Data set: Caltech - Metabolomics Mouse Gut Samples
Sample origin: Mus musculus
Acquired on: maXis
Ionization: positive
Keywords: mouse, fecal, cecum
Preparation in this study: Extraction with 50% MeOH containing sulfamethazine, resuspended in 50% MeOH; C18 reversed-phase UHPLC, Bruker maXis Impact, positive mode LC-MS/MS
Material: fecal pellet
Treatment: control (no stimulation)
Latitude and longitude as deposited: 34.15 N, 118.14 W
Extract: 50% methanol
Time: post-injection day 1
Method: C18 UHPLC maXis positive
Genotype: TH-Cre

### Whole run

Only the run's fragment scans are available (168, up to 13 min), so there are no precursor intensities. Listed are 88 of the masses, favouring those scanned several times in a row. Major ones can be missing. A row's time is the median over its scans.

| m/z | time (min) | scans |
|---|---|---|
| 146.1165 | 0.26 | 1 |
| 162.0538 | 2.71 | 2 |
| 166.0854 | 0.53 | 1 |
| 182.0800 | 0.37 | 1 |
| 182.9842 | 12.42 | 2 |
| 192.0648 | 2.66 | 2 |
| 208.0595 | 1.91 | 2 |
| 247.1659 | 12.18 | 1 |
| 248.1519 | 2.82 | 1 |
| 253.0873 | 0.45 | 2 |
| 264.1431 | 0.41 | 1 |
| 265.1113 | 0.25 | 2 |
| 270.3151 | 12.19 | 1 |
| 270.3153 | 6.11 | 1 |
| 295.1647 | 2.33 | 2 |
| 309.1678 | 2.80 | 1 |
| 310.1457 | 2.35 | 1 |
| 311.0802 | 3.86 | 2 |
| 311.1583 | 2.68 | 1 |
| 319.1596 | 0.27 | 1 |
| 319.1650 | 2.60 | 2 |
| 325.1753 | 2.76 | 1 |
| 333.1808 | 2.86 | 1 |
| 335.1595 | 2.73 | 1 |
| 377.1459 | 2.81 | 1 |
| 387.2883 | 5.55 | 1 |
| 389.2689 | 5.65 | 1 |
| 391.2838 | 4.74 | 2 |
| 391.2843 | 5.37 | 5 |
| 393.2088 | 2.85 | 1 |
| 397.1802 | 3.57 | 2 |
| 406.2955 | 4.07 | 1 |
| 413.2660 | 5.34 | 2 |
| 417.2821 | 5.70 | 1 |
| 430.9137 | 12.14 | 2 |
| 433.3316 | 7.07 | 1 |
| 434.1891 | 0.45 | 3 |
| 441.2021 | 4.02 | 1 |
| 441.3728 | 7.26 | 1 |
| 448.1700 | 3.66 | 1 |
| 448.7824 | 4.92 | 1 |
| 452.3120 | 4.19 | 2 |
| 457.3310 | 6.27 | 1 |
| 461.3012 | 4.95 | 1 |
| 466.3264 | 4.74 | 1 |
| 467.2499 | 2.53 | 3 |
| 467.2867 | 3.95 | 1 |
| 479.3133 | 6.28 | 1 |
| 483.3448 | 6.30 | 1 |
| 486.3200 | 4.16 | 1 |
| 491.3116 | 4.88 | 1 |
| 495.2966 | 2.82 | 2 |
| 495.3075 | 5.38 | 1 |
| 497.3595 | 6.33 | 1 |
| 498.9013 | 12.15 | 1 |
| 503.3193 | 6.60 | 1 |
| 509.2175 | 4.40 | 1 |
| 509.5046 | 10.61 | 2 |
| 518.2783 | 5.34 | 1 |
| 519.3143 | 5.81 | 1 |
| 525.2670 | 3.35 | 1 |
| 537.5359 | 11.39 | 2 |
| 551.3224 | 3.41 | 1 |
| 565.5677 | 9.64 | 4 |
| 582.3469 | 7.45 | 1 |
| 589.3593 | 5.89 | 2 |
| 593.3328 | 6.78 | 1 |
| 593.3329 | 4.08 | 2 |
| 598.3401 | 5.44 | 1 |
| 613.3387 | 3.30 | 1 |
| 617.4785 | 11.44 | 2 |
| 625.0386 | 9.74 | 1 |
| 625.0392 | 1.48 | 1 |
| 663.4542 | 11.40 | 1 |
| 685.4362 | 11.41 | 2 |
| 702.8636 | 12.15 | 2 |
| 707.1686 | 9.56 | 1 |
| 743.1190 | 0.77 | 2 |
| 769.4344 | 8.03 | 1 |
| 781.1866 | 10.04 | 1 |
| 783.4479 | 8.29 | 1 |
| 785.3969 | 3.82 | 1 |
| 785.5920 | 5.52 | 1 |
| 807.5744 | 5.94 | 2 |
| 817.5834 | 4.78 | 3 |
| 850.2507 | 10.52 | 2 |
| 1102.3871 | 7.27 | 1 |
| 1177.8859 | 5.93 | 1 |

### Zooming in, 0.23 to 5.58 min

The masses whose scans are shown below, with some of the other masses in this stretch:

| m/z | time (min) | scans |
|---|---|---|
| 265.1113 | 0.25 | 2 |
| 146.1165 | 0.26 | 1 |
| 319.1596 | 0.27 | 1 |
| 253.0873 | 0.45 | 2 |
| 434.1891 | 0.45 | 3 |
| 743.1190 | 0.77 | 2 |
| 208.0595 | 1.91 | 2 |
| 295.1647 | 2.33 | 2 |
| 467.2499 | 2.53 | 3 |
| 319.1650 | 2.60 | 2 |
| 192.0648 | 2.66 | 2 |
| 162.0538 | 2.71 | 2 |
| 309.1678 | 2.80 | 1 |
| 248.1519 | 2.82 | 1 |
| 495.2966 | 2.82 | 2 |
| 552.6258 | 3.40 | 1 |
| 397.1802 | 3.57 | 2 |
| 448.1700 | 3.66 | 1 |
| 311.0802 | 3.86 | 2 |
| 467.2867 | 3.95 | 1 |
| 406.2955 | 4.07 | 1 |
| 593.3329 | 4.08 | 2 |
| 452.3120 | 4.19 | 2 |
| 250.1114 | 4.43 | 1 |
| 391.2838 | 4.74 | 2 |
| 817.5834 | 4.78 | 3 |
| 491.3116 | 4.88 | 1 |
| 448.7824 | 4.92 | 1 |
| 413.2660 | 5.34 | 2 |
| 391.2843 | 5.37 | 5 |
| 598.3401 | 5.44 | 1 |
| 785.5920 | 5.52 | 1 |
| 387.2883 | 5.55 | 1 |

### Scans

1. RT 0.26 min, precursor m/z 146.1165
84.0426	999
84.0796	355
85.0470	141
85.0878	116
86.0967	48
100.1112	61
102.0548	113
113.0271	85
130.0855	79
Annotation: Composition C7H16NO2+; not identified further. Much of the strong signal is not assigned to this ion.

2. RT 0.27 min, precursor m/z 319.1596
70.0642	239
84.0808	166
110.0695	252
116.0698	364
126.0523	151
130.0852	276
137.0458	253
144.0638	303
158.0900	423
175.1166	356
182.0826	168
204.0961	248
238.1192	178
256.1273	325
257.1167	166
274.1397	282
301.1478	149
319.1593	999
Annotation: Precursor loses H2O to 301.1478. Small ions: 144.0638 C6H10NO3+, 116.0698 C5H10NO2+, 84.0808 C5H10N+, 70.0642 C4H8N+. Possible markers: 84.0808 (lysine or pipecolate immonium), 70.0642 (proline immonium). No confident formula. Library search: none.

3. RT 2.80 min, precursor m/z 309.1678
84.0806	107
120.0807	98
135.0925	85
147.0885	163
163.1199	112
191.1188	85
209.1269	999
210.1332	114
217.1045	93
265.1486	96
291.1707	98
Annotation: Small ions: 120.0807 C8H10N+, 84.0806 C5H10N+. No confident formula. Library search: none.

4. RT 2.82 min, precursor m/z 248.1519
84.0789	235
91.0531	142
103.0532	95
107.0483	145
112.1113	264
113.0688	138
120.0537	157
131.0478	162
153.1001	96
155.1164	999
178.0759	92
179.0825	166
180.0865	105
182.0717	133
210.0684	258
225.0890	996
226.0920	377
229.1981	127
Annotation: Small ions: 112.1113 C7H14N+. No confident formula. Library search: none.

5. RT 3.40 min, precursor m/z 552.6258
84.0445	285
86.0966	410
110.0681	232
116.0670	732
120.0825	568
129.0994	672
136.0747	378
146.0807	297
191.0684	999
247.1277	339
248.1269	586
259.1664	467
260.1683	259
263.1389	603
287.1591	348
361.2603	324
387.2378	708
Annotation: Small ions: 146.0807 C6H12NO3+, 86.0966 C5H12N+, 84.0445 C4H6NO+. Possible markers: 86.0966 (leucine or isoleucine immonium), 84.0445 (glutamate or glutamine fragment). No confident formula. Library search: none.

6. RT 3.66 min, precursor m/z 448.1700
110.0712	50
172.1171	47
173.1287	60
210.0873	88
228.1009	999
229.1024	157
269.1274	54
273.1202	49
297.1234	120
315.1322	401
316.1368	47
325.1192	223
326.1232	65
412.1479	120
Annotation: Precursor loses 2 H2O to 412.1479. Ranked ion formulas (unconfirmed): C17H32NNaO9P+ 0.10. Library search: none.

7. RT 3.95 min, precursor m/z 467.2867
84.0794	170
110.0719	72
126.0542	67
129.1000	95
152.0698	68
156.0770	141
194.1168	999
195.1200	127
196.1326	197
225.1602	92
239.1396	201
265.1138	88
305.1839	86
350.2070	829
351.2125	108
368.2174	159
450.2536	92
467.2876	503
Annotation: Small ions: 152.0698 C8H10NO2+, 84.0794 C5H10N+. Possible markers: 84.0794 (lysine or pipecolate immonium). No confident formula. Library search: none.

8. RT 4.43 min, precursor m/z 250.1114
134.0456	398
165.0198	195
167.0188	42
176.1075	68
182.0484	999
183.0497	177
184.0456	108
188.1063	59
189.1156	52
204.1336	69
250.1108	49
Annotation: [M+H]+ of C11H15N5S; best candidate, uncertain: N-(3-methylbut-2-enyl)-2-methylsulfanyl-7H-purin-6-amine, CSc1nc(NCC=C(C)C)c2[nH]cnc2n1. This scan alone may not settle the call. (p = 0.53).
Fragment ions:
- 134.0456 C5H4N5+
- 182.0484 C6H8N5S+ loss of C5H8
- 250.1108 precursor
Chance of each structure for C11H15N5S [M+H]+:
- N-(3-methylbut-2-enyl)-2-methylsulfanyl-7H-purin-6-amine, CSc1nc(NCC=C(C)C)c2[nH]cnc2n1 0.53
- not listed 0.47

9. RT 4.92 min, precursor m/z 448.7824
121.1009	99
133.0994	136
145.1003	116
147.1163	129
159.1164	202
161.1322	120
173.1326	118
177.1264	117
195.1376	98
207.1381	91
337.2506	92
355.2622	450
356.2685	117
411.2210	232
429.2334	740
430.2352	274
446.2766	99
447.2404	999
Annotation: Small ions: 161.1322 C12H17+, 159.1164 C12H15+, 147.1163 C11H15+, 145.1003 C11H13+, 121.1009 C9H13+. No confident formula. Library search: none.

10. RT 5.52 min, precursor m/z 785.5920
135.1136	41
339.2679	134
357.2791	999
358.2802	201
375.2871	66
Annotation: Composition C48H81O8+; not identified further. This scan alone may not settle the call.

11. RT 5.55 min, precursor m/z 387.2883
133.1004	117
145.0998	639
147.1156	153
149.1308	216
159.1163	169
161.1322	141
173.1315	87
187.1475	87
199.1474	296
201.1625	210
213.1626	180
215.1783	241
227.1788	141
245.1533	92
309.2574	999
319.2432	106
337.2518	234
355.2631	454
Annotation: [M+H-H2O]+ of C25H40O4; a weak lead is methyl (3alpha)-3-hydroxy-12-oxocholan-24-oate, COC(=O)CCC(C)C1CCC2C3CCC4CC(O)CCC4(C)C3CC(=O)C12C or something close to it. (p = 0.67). Likely class: Steroids and steroid derivatives.
Fragment ions:
- 133.1004 C10H13+
- 145.0998 C11H13+
- 147.1156 C11H15+
- 149.1308 C11H17+
- 159.1163 C12H15+
- 161.1322 C12H17+
- 173.1315 C13H17+
- 187.1475 C14H19+
- 199.1474 C15H19+
- 201.1625 C15H21+
- 213.1626 C16H21+
- 215.1783 C16H23+
- 227.1788 C17H23+
- 245.1533 C16H21O2+
- 309.2574 C23H33+ loss of C2H6O3
- 337.2518 C24H33O+
Chance of each structure:
- methyl (3alpha)-3-hydroxy-12-oxocholan-24-oate, COC(=O)CCC(C)C1CCC2C3CCC4CC(O)CCC4(C)C3CC(=O)C12C as [M+H-H2O]+ 0.31
- COC1CCC2(C)C(CCC3C2CC(=O)C2(C)C(C(C)CCC(=O)O)CCC32)C1 as [M+H-H2O]+ 0.09
- COC(=O)CCCC1CCC2C3CCC4CCC(C)=CC4(C)C3CC(=O)C12C as [M+H]+ 0.04
- COC(=O)CCC(C)C1CCC2C3CCC4CC=CCC4(C)C3CC(=O)C12C as [M+H]+ (in silico) 0.03
- not listed 0.53

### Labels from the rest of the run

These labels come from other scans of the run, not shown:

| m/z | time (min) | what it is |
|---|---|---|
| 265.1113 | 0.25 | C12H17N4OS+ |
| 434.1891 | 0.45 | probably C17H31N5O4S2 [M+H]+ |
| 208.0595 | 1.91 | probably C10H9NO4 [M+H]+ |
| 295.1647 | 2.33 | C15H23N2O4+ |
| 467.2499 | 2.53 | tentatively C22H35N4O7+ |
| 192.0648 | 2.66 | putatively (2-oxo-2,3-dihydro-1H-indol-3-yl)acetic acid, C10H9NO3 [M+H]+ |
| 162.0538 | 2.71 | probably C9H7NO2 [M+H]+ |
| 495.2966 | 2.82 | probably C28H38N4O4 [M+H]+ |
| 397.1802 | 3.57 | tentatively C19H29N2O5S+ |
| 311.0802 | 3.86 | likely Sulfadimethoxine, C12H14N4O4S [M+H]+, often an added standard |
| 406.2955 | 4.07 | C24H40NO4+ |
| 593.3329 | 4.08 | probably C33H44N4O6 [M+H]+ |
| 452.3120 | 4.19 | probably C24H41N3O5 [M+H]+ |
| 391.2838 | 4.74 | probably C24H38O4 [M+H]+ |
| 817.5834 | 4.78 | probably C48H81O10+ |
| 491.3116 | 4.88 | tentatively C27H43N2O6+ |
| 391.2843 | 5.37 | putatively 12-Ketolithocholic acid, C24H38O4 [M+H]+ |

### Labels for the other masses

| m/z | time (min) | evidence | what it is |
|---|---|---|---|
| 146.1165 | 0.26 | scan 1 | probably C7H16NO2+ (the spectrum may be mixed) |
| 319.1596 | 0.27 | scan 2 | unknown |
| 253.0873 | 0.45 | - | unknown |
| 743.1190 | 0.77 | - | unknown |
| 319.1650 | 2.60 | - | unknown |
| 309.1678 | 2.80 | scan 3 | unknown |
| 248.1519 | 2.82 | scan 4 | unknown |
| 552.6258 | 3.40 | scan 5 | unknown |
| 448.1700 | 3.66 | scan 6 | unknown |
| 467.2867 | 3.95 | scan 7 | unknown |
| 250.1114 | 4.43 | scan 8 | tentatively N-(3-methylbut-2-enyl)-2-methylsulfanyl-7H-purin-6-amine, C11H15N5S [M+H]+ |
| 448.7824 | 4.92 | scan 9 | unknown |
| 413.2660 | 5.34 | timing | probably [M+Na]+ of the molecule that gives 391.2843 (putatively 12-Ketolithocholic acid) |
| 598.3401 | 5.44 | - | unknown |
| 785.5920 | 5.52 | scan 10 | probably C48H81O8+ |
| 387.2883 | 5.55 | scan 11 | tentatively methyl (3alpha)-3-hydroxy-12-oxocholan-24-oate or an isomer, C25H40O4 [M+H-H2O]+ |

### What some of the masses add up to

- At 5.37 min, 2 masses probably come from one molecule, putatively 12-Ketolithocholic acid (C24H38O4): 391.2843 [M+H]+ and 413.2660 [M+Na]+.